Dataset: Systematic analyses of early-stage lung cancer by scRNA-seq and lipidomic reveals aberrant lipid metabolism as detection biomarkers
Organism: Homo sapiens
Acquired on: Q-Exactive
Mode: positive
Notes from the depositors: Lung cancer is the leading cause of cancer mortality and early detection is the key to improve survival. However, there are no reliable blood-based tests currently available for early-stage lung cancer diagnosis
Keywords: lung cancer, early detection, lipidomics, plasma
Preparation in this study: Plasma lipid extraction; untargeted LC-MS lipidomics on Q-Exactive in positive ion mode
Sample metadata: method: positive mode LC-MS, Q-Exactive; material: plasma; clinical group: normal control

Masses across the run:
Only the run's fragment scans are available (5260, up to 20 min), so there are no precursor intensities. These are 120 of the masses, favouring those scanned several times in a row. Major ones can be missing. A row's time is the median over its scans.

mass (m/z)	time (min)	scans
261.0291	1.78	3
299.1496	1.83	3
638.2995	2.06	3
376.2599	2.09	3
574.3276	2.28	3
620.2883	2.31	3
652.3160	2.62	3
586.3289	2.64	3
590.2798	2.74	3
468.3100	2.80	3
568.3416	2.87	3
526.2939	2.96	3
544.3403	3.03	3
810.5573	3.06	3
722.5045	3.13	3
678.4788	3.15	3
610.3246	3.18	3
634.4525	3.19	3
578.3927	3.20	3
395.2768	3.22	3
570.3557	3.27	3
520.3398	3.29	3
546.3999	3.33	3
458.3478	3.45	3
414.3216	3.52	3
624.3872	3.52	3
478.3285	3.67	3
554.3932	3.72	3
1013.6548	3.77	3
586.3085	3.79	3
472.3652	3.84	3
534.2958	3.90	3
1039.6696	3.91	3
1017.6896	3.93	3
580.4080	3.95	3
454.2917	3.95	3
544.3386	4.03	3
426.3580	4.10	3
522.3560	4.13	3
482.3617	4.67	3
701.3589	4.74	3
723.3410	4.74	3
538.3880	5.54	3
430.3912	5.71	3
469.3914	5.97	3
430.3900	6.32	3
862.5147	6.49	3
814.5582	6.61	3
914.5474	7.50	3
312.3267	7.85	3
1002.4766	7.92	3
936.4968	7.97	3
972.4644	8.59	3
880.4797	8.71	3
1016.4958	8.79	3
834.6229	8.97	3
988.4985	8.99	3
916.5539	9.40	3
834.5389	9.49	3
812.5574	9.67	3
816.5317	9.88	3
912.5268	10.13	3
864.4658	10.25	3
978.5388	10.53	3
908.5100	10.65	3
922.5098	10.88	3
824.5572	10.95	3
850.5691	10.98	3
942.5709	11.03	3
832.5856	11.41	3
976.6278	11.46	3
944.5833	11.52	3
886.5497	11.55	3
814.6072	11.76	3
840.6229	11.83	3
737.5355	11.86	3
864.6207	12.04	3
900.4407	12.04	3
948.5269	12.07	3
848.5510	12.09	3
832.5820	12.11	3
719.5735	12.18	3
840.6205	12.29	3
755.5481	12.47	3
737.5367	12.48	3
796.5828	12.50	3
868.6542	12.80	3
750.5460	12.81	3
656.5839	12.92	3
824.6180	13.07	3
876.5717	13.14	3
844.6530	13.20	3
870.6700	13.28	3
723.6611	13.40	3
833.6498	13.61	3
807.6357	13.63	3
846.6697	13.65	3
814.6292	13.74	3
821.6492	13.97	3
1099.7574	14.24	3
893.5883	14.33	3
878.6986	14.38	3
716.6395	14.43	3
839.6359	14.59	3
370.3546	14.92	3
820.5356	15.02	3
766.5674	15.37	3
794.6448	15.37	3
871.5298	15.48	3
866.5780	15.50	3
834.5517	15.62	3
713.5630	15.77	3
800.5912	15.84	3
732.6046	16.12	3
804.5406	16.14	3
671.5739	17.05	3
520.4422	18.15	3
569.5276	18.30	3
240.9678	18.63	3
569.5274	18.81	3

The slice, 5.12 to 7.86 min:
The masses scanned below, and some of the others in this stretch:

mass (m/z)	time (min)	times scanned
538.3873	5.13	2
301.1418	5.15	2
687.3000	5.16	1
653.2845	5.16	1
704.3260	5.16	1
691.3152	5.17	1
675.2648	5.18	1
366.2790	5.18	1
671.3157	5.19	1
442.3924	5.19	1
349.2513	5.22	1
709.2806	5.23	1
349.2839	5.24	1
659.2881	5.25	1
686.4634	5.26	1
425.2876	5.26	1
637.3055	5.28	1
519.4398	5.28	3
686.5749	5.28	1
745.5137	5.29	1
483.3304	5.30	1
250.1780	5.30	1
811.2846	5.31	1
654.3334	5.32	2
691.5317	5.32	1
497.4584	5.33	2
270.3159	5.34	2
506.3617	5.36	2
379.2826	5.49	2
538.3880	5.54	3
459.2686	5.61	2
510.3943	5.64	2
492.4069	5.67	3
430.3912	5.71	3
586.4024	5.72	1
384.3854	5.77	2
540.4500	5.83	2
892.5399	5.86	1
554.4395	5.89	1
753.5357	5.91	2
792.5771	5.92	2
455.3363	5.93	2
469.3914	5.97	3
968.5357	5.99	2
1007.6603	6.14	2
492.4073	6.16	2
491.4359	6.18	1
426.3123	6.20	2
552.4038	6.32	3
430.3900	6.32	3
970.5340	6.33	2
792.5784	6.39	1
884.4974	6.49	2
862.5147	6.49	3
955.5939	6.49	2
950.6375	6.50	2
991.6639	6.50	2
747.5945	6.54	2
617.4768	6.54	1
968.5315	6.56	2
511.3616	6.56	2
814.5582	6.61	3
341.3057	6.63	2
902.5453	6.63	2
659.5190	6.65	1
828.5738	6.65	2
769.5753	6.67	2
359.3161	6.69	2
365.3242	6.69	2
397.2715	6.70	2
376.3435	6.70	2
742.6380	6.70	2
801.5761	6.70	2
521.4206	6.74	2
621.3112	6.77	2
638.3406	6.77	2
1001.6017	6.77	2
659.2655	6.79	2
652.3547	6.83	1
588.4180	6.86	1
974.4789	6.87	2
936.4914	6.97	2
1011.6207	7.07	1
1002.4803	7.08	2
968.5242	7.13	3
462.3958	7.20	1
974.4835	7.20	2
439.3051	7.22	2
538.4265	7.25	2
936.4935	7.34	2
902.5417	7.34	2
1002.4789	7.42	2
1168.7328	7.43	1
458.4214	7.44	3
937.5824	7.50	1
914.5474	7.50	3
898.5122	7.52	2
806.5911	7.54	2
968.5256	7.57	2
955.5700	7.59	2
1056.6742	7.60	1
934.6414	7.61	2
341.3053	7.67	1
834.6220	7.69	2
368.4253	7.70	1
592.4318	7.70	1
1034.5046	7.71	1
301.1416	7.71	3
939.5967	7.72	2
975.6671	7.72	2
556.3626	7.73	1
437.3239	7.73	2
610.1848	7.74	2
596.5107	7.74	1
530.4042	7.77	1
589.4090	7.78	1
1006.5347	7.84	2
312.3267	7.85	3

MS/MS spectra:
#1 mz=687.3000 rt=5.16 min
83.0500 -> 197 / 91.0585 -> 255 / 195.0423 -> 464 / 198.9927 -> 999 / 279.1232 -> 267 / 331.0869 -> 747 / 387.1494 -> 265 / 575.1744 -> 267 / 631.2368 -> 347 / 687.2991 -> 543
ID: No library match. No formula scored well.

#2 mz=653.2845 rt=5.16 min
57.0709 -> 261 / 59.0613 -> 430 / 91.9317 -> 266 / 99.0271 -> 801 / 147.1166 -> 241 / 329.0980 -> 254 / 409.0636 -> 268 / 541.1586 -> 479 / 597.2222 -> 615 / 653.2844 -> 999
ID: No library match. No formula scored well. Losses from the precursor: C4H8 to 597.2222. By mass alone: 59.0613 C2H7N2+, 57.0709 C4H9+.

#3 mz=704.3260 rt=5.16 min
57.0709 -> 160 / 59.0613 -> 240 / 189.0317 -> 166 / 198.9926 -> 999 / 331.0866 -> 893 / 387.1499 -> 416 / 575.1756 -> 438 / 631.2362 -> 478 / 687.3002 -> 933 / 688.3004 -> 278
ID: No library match. Candidate ion formulas, none certain: C38H44F2N5O6+, score 0.84. Assuming C38H44F2N5O6+: assigned ions: 688.3004 C37H40F2N5O6+, 687.3002 C38H41F2N4O6+, 631.2362 C34H33F2N4O6+, 575.1756 C30H25F2N4O6+, 59.0613 C2H7N2+, 57.0709 C4H9+. Losses from the precursor: NH3 to 687.3002.

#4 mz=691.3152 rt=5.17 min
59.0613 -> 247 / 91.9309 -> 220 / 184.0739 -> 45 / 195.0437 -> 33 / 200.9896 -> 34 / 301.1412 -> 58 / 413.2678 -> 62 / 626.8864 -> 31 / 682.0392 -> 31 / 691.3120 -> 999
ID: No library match. No formula scored well. By mass alone: 59.0613 C2H7N2+.

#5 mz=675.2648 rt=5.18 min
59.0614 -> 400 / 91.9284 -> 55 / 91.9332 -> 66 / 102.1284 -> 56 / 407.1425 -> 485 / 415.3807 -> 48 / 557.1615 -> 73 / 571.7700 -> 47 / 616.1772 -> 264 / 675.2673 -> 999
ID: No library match. No formula scored well. By mass alone: 102.1284 C6H16N+, 59.0614 C2H7N2+.

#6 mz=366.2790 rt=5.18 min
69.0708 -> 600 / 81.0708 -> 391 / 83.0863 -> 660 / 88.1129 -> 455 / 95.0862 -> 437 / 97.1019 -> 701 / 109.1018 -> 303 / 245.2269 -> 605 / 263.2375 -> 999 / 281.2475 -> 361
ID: Best ion formula, uncertain: C19H41ClNO3+. This ion alone may not settle the call. (p = 0.82).
Fragment ions: 69.0708 C5H9+; 81.0708 C6H9+; 83.0863 C6H11+; 95.0862 C7H11+; 97.1019 C7H13+; 109.1018 C8H13+

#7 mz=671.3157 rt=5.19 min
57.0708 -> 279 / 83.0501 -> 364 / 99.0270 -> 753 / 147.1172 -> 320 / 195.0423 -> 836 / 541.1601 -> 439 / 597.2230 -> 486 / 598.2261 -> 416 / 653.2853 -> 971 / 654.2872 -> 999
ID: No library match. No formula scored well. By mass alone: 147.1172 C11H15+, 83.0501 C5H7O+, 57.0708 C4H9+.

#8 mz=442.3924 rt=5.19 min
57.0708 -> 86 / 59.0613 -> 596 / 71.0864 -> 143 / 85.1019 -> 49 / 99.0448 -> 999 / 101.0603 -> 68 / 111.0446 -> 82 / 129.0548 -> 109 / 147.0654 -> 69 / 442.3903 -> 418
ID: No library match. No formula scored well. By mass alone: 71.0864 C5H11+, 59.0613 C2H7N2+, 57.0708 C4H9+.

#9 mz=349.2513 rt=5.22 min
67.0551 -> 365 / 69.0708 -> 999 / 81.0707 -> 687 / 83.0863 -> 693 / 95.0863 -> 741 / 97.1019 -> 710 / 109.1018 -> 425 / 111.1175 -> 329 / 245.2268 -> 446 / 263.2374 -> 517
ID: Ion C19H38ClO3+, likely [M+H]+ of C19H37ClO3; structure open. This ion alone may not settle the call. (p = 0.85).
Fragment ions: 67.0551 C5H7+; 69.0708 C5H9+; 81.0707 C6H9+; 83.0863 C6H11+; 95.0863 C7H11+; 97.1019 C7H13+; 109.1018 C8H13+; 111.1175 C8H15+; 245.2268 C18H29+; 263.2374 C18H31O+

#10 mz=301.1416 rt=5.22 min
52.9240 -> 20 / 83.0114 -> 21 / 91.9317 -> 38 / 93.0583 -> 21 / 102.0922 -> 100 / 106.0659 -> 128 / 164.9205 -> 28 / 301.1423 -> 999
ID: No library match. No formula scored well. By mass alone: 106.0659 C7H8N+.

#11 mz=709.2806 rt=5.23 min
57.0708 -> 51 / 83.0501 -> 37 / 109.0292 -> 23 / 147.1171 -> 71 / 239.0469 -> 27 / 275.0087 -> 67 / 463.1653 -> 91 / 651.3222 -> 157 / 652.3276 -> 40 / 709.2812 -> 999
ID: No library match. No formula scored well. By mass alone: 147.1171 C11H15+, 83.0501 C5H7O+, 57.0708 C4H9+.

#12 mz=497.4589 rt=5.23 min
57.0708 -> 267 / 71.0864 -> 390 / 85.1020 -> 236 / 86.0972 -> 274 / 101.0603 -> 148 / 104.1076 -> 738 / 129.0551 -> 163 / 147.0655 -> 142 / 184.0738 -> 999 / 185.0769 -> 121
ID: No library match. No formula scored well. By mass alone: 104.1076 C5H14NO+, 86.0972 C5H12N+, 85.1020 C6H13+, 71.0864 C5H11+, 57.0708 C4H9+. Possible markers: 104.1076 (choline).

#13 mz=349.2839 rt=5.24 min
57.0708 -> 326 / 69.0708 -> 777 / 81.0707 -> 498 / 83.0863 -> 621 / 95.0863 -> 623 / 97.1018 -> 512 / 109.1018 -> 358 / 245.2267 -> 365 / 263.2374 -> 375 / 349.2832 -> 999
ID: Ion C19H38N2NaO2+, likely [M+Na]+ of C19H38N2O2; structure open. This ion alone may not settle the call. (p = 0.77).
Fragment ions: 57.0708 C4H9+; 69.0708 C5H9+; 81.0707 C6H9+; 83.0863 C6H11+; 95.0863 C7H11+; 97.1018 C7H13+; 109.1018 C8H13+; 349.2832 C19H38N2NaO2+ precursor

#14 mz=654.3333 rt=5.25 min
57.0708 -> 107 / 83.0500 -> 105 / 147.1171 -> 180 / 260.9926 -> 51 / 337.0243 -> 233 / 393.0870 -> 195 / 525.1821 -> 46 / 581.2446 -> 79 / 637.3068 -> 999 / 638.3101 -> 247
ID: Tentatively CC(C)(C)c1ccc(OP2(=O)OCC3(CO2)COP(=O)(Oc2ccc(C(C)(C)C)cc2C(C)(C)C)OC3)c(C(C)(C)C)c1 (C33H50O8P2, [M+NH4]+). (p = 0.63).
Chance of each structure for C33H50O8P2 [M+NH4]+: CC(C)(C)c1ccc(OP2(=O)OCC3(CO2)COP(=O)(Oc2ccc(C(C)(C)C)cc2C(C)(C)C)OC3)c(C(C)(C)C)c1 (0.63); not listed (0.37)
Fragment ions: 57.0708 C4H9+; 83.0500 C5H7O+; 147.1171 C11H15+; 260.9926 C5H11O8P2+; 393.0870 C15H23O8P2+; 525.1821 C25H35O8P2+; 581.2446 C29H43O8P2+ loss of C4H11N; 637.3068 C33H51O8P2+ loss of NH3

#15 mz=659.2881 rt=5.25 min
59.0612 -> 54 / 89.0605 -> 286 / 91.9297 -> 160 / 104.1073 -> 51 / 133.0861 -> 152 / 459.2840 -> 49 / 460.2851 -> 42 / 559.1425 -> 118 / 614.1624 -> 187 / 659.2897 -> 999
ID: Comes out with scan 14, and the two masses fit one molecule, C33H50O8P2, as [M+NH4]+ there and [M+Na]+ here. That would make the ion C33H50NaO8P2+.

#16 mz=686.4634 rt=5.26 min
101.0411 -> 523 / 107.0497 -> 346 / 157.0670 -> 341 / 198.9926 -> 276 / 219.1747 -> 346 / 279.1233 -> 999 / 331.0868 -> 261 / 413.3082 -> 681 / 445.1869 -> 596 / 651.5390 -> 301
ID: Ion C40H64NO8+, likely [M+NH4]+ of C40H60O8; structure open. (p = 0.83). Likely class: Benzene and substituted derivatives.
Chance of each structure for C40H60O8 [M+NH4]+: CC(C)(C)c1cc(CCC(=O)OCC2(COC(=O)CCc3cc(C(C)(C)C)c(O)c(C(C)(C)C)c3)COCOC2)cc(C(C)(C)C)c1O (in silico) (0.15); CC(COC=O)(COC(=O)CCc1cc(C(C)(C)C)c(O)c(C(C)(C)C)c1)COC(=O)CCc1cc(C(C)(C)C)c(O)c(C(C)(C)C)c1 (0.04); not listed (0.81)
Fragment ions: 107.0497 C7H7O+; 219.1747 C15H23O+; 279.1233 C15H19O5+; 413.3082 C27H41O3+; 445.1869 C24H29O8+

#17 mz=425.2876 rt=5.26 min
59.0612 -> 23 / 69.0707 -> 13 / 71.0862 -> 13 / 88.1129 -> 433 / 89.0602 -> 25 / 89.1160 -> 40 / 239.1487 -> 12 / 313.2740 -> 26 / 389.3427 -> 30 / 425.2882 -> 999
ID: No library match. No formula scored well. By mass alone: 89.0602 C4H9O2+, 88.1129 C5H14N+, 59.0612 C2H7N2+.

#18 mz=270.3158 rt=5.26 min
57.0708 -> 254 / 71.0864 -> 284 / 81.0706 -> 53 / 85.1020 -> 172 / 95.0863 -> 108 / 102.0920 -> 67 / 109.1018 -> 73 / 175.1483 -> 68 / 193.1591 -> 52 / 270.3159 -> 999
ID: The ion is C18H40N+. (p = 0.98). Likely class: Organonitrogen compounds. A better scan would help confirm this.
Fragment ions: 57.0708 C4H9+; 71.0864 C5H11+; 85.1020 C6H13+; 270.3159 C18H40N+ precursor

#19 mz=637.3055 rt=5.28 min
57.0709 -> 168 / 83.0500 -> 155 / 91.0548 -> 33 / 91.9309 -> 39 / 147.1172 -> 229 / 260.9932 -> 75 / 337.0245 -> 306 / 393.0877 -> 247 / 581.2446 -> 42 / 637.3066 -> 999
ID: Appears at about the same time as scan 14, and together they fit one molecule, C33H50O8P2, as [M+NH4]+ there and [M+H]+ here. Without that clue: Best ion formula, uncertain: C23H46N6NaO13+. A better scan would help confirm this. (p = 0.68).
Fragment ions: 57.0709 C4H9+; 83.0500 C5H7O+; 91.0548 C7H7+; 147.1172 C11H15+; 581.2446 C19H38N6NaO13+ loss of C4H8; 637.3066 C23H46N6NaO13+ precursor

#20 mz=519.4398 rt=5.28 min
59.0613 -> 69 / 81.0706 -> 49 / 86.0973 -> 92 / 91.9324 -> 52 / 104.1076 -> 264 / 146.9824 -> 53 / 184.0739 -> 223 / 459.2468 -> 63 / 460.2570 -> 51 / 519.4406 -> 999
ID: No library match. No formula scored well. By mass alone: 104.1076 C5H14NO+, 86.0973 C5H12N+, 81.0706 C6H9+, 59.0613 C2H7N2+. Possible markers: 104.1076 (choline).

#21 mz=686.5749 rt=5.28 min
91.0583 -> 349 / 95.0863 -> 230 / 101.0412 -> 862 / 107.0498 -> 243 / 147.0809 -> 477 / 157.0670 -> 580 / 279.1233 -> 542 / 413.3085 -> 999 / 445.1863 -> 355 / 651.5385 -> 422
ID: Level 3: DG 16:0_24:6 | C43H72O5 | [M+NH4]+.
Fragment ions: 95.0863 C7H11+; 107.0498 C7H7O+; 147.0809 C10H11O+; 279.1233 C15H19O5+; 413.3085 C27H41O3+; 651.5385 C43H71O4+ loss of H2O + NH3

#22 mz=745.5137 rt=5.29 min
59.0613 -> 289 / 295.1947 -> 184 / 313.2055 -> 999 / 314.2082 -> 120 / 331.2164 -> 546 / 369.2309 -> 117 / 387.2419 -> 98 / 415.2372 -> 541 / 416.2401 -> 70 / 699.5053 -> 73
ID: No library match. No formula scored well. By mass alone: 59.0613 C2H7N2+.

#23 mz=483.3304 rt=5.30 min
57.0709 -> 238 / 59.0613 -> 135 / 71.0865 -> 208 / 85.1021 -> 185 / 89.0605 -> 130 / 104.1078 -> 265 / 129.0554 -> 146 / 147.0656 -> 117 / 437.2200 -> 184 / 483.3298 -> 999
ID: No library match. No formula scored well. By mass alone: 104.1078 C5H14NO+, 89.0605 C4H9O2+, 85.1021 C6H13+, 71.0865 C5H11+, 59.0613 C2H7N2+, 57.0709 C4H9+. Possible markers: 104.1078 (choline), 89.0605 (polyethylene glycol unit).

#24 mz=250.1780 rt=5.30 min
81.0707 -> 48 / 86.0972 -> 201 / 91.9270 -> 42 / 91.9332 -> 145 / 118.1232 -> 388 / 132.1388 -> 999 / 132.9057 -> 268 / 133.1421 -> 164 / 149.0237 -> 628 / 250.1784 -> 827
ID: [M+Na]+ of C13H25NO2; a weak lead is 13-aminotridec-8-enoic acid, NCCCCC=CCCCCCCC(=O)O or something close to it. This ion alone may not settle the call. (p = 0.56).
Fragment ions: 81.0707 C6H9+; 86.0972 C5H12N+; 118.1232 C6H16NO+; 132.1388 C7H18NO+; 250.1784 C13H25NNaO2+ precursor

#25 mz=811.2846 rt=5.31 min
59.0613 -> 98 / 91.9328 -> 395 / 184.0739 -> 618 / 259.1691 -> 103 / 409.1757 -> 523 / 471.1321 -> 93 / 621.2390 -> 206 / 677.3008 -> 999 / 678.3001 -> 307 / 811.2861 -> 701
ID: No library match. No formula scored well. By mass alone: 59.0613 C2H7N2+.

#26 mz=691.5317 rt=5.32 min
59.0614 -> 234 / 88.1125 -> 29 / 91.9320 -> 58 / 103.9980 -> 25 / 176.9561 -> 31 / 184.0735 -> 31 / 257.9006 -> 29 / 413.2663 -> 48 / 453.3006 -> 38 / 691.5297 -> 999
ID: Elutes with scan 21, and together they fit one molecule, C43H72O5, as [M+NH4]+ there and [M+Na]+ here. Without that clue: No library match. No formula scored well. By mass alone: 88.1125 C5H14N+, 59.0614 C2H7N2+.

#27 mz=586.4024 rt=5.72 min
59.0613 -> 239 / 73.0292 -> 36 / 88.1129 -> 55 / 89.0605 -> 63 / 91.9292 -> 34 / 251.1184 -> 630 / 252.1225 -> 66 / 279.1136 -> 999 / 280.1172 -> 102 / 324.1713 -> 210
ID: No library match. No formula scored well. By mass alone: 89.0605 C4H9O2+, 88.1129 C5H14N+, 59.0613 C2H7N2+.

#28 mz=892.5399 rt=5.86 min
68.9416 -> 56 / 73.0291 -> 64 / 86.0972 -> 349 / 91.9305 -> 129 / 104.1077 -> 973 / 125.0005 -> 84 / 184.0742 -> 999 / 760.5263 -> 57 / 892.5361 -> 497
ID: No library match. No formula scored well. By mass alone: 104.1077 C5H14NO+, 86.0972 C5H12N+, 73.0291 C3H5O2+. Possible markers: 104.1077 (choline).

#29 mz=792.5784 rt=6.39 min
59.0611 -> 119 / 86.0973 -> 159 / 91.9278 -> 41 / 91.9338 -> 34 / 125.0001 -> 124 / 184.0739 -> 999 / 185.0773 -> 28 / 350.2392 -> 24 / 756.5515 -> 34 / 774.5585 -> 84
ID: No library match. No formula scored well. By mass alone: 86.0973 C5H12N+, 59.0611 C2H7N2+.

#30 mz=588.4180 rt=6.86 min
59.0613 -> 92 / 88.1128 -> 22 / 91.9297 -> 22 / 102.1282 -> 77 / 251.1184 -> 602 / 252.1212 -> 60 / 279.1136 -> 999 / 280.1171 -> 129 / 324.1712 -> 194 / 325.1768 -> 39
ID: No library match. No formula scored well. By mass alone: 102.1282 C6H16N+, 59.0613 C2H7N2+.

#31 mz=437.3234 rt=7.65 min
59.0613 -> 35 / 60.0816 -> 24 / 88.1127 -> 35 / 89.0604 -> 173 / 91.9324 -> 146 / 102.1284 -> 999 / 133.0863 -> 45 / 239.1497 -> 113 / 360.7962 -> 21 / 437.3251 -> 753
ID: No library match. Candidate ion formulas, none certain: C21H45N2O7+, score 0.13. By mass alone: 102.1284 C6H16N+, 89.0604 C4H9O2+. Possible markers: 89.0604 (polyethylene glycol unit).

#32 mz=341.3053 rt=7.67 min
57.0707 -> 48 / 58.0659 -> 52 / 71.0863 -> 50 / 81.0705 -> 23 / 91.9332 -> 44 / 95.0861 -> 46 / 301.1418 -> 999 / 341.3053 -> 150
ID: The ion is C21H41O3+. Possibly formed in the source. Some main peaks are unassigned, so the spectrum may be mixed.

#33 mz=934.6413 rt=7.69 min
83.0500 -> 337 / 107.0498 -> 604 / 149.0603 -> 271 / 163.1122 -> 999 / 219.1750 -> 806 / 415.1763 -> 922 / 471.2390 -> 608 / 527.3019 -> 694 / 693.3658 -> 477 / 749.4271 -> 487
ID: [M+NH4]+ of C56H84O10, probably CC(C)(C)c1cc(CCC(=O)OCC(CO)(COC(=O)CCc2cc(C(C)(C)C)c(O)c(C(C)(C)C)c2)COC(=O)CCc2cc(C(C)(C)C)c(O)c(C(C)(C)C)c2)cc(C(C)(C)C)c1O. (p = 0.75).
Chance of each structure for C56H84O10 [M+NH4]+: CC(C)(C)c1cc(CCC(=O)OCC(CO)(COC(=O)CCc2cc(C(C)(C)C)c(O)c(C(C)(C)C)c2)COC(=O)CCc2cc(C(C)(C)C)c(O)c(C(C)(C)C)c2)cc(C(C)(C)C)c1O (0.75); not listed (0.25)
Fragment ions: 83.0500 C5H7O+; 107.0498 C7H7O+ hydroxybenzyl; 149.0603 C9H9O2+; 163.1122 C11H15O+; 219.1750 C15H23O+ (piece *Cc1cc(C(C)(C)C)c(O)c(C(C)(C)C)c1); 415.1763 C23H27O7+; 471.2390 C27H35O7+; 527.3019 C31H43O7+; 693.3658 C40H53O10+; 749.4271 C44H61O10+

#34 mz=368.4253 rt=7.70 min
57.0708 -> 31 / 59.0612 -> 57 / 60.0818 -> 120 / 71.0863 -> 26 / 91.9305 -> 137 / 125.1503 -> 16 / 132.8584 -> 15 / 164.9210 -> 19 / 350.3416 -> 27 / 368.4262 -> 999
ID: Best ion formula, uncertain: C25H54N+.

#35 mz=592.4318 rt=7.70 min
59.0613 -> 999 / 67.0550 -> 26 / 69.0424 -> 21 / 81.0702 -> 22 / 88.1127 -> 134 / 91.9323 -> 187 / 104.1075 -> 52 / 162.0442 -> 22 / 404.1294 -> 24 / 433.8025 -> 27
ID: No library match. No formula scored well. By mass alone: 104.1075 C5H14NO+, 88.1127 C5H14N+, 59.0613 C2H7N2+.

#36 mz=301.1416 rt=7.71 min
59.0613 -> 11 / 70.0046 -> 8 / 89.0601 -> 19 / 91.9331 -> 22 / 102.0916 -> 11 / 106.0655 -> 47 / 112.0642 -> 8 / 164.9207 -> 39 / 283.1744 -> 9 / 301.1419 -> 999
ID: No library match. No formula scored well. By mass alone: 106.0655 C7H8N+, 89.0601 C4H9O2+, 59.0613 C2H7N2+. Possible markers: 89.0601 (polyethylene glycol unit).

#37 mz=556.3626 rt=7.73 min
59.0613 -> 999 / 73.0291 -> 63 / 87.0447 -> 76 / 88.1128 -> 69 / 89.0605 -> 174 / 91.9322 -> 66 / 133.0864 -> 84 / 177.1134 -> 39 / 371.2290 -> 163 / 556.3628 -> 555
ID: Best ion formula, uncertain: C33H50NO6+. This spectrum alone may not be enough to confirm it. Some main peaks are unassigned, so the spectrum may be mixed.

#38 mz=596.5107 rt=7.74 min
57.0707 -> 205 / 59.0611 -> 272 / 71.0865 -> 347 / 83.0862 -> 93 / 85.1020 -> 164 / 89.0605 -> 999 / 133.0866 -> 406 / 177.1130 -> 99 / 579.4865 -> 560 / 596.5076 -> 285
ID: [M+NH4]+ of C32H66O8; a weak lead is CCCCCCCCCCCCCCCCCCOCCOCCOCCOCCOCCOCCOCCO or something close to it. (p = 0.59). Likely class: Organooxygen compounds.
Fragment ions: 57.0707 C4H9+; 71.0865 C5H11+; 83.0862 C6H11+; 85.1020 C6H13+; 579.4865 C32H67O8+ loss of NH3; 596.5076 C32H70NO8+ precursor

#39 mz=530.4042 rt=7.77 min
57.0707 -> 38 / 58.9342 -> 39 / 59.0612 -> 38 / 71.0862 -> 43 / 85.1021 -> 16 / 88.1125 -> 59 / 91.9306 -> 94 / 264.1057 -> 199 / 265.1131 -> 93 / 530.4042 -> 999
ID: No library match. No formula scored well. By mass alone: 88.1125 C5H14N+, 85.1021 C6H13+, 71.0862 C5H11+, 59.0612 C2H7N2+, 57.0707 C4H9+.

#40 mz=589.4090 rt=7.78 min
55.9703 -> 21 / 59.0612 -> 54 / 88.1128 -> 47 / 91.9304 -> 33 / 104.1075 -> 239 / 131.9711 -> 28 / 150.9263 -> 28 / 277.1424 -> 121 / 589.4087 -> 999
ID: Best ion formula, uncertain: C33H58NaO7+. This ion alone may not settle the call.

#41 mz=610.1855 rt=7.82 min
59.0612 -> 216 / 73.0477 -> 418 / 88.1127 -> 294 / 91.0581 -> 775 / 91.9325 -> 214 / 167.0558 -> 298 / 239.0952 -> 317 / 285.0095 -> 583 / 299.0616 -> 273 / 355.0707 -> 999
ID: Likely siloxane background ion. (p = 0.95)

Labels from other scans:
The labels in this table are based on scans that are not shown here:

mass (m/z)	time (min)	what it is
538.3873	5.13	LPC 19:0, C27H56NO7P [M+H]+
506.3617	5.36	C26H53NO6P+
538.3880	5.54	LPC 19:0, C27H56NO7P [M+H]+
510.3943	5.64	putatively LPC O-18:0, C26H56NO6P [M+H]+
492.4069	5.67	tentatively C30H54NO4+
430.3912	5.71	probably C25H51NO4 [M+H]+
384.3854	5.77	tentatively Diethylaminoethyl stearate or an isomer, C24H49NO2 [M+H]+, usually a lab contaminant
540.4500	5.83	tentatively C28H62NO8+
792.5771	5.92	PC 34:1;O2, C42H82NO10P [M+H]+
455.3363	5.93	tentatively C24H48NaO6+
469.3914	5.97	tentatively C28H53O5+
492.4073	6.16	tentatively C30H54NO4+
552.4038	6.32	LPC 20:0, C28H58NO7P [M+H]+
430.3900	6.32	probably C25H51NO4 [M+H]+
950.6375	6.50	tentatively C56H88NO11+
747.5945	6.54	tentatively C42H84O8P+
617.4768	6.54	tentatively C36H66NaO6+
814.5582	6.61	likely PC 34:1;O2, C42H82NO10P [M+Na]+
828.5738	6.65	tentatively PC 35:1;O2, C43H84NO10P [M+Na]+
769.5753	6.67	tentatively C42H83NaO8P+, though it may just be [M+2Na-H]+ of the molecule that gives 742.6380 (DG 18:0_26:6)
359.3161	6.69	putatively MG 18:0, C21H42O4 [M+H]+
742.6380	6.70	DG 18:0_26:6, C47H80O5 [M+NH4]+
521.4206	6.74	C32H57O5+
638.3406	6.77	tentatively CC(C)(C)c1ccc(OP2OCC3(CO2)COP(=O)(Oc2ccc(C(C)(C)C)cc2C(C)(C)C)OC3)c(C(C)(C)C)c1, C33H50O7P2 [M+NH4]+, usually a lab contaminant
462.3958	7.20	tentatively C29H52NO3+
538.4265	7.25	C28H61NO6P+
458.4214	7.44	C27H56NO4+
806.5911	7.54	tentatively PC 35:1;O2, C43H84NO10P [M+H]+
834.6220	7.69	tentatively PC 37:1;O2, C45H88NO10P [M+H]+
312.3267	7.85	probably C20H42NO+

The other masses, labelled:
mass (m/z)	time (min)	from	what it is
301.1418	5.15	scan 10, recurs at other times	unassigned (perhaps background, or a peak's tail)
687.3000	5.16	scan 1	unassigned
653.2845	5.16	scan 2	unassigned
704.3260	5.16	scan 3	unassigned
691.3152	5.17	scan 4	unassigned
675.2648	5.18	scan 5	unassigned
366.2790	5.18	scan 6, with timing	probably [M+NH4]+ of the molecule that gives 349.2513 (C19H37ClO3)
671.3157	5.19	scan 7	unassigned
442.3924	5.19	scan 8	unassigned
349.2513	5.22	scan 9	probably C19H37ClO3 [M+H]+
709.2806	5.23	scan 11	unassigned
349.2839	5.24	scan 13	probably C19H38N2O2 [M+Na]+
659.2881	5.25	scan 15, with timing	probably [M+Na]+ of the molecule that gives 654.3334 (C33H50O8P2), usually a lab contaminant
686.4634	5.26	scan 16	probably C40H60O8 [M+NH4]+
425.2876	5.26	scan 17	unassigned
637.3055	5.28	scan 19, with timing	tentatively C23H46N6NaO13+, though it may just be [M+H]+ of the molecule that gives 654.3334 (C33H50O8P2), usually a lab contaminant
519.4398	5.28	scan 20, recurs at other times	unassigned (perhaps background, or a peak's tail)
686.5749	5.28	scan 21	DG 16:0_24:6, C43H72O5 [M+NH4]+
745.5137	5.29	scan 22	unassigned
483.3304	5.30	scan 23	unassigned
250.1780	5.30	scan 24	tentatively 13-aminotridec-8-enoic acid or an isomer, C13H25NO2 [M+Na]+
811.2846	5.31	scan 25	unassigned
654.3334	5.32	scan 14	tentatively CC(C)(C)c1ccc(OP2(=O)OCC3(CO2)COP(=O)(Oc2ccc(C(C)(C)C)cc2C(C)(C)C)OC3)c(C(C)(C)C)c1, C33H50O8P2 [M+NH4]+, usually a lab contaminant
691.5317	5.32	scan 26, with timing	probably [M+Na]+ of the molecule that gives 686.5749 (DG 16:0_24:6)
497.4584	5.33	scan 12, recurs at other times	unassigned (perhaps background, or a peak's tail)
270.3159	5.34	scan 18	probably C18H40N+
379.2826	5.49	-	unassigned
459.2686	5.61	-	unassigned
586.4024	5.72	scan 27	unassigned
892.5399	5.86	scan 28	unassigned
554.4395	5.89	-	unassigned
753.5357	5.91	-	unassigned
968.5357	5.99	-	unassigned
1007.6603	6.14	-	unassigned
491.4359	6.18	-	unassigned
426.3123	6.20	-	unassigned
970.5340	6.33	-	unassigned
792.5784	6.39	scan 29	unassigned
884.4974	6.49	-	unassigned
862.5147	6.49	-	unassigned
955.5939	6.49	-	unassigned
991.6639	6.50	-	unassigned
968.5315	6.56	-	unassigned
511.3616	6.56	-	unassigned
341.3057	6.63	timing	probably [M+H-H2O]+ of the molecule that gives 359.3161 (putatively MG 18:0)
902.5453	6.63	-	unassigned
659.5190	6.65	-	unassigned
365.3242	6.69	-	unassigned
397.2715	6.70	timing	probably [M+K]+ of the molecule that gives 359.3161 (putatively MG 18:0)
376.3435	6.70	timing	probably [M+NH4]+ of the molecule that gives 359.3161 (putatively MG 18:0)
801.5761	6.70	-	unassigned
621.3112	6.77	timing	probably [M+H]+ of the molecule that gives 638.3406 (C33H50O7P2), usually a lab contaminant
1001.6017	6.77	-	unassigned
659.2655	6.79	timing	probably [M+K]+ of the molecule that gives 638.3406 (C33H50O7P2), usually a lab contaminant
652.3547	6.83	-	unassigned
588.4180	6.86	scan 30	unassigned
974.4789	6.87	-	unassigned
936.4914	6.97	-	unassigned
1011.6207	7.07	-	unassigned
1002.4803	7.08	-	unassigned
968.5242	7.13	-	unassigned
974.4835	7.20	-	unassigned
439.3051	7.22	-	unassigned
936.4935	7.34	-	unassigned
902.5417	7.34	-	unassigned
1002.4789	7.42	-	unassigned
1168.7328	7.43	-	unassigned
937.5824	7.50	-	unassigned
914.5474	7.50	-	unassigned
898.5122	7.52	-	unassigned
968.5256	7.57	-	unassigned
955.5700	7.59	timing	probably [M+K]+ of the molecule that gives 934.6414 (C56H84O10), usually a lab contaminant
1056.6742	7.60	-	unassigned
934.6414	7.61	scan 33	likely CC(C)(C)c1cc(CCC(=O)OCC(CO)(COC(=O)CCc2cc(C(C)(C)C)c(O)c(C(C)(C)C)c2)COC(=O)CCc2cc(C(C)(C)C)c(O)c(C(C)(C)C)c2)cc(C(C)(C)C)c1O, C56H84O10 [M+NH4]+, usually a lab contaminant
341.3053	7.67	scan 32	probably C21H41O3+ (the spectrum may be mixed)
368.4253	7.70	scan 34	tentatively C25H54N+
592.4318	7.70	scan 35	unassigned
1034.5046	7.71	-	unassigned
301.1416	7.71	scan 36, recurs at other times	unassigned (perhaps background, or a peak's tail)
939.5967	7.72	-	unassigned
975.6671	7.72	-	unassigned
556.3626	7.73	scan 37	tentatively C33H50NO6+ (the spectrum may be mixed)
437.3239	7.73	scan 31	unassigned
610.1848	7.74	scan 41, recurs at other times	probably a siloxane background ion (perhaps background, or a peak's tail)
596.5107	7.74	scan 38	tentatively CCCCCCCCCCCCCCCCCCOCCOCCOCCOCCOCCOCCOCCO or an isomer, C32H66O8 [M+NH4]+, usually a lab contaminant
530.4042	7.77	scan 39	unassigned
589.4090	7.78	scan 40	tentatively C33H58NaO7+
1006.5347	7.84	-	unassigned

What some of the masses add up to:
- At 5.22 min, 2 masses probably come from one molecule, C19H37ClO3: 349.2513 [M+H]+ and 366.2790 [M+NH4]+.
- At 5.28 min, 2 masses probably come from one molecule, DG 16:0_24:6 (C43H72O5): 686.5749 [M+NH4]+ and 691.5317 [M+Na]+.
- At 5.32 min, 2 masses probably come from one molecule, tentatively CC(C)(C)c1ccc(OP2(=O)OCC3(CO2)COP(=O)(Oc2ccc(C(C)(C)C)cc2C(C)(C)C)OC3)c(C(C)(C)C)c1 (C33H50O8P2), usually a lab contaminant: 654.3334 [M+NH4]+ and 659.2881 [M+Na]+.
- At 6.69 min, 4 masses probably come from one molecule, putatively MG 18:0 (C21H42O4): 359.3161 [M+H]+, 376.3435 [M+NH4]+, 397.2715 [M+K]+ and 341.3057 [M+H-H2O]+.
- At 6.77 min, 3 masses probably come from one molecule, tentatively CC(C)(C)c1ccc(OP2OCC3(CO2)COP(=O)(Oc2ccc(C(C)(C)C)cc2C(C)(C)C)OC3)c(C(C)(C)C)c1 (C33H50O7P2), usually a lab contaminant: 638.3406 [M+NH4]+, 621.3112 [M+H]+ and 659.2655 [M+K]+.
- At 7.61 min, 2 masses probably come from one molecule, likely CC(C)(C)c1cc(CCC(=O)OCC(CO)(COC(=O)CCc2cc(C(C)(C)C)c(O)c(C(C)(C)C)c2)COC(=O)CCc2cc(C(C)(C)C)c(O)c(C(C)(C)C)c2)cc(C(C)(C)C)c1O (C56H84O10), usually a lab contaminant: 934.6414 [M+NH4]+ and 955.5700 [M+K]+.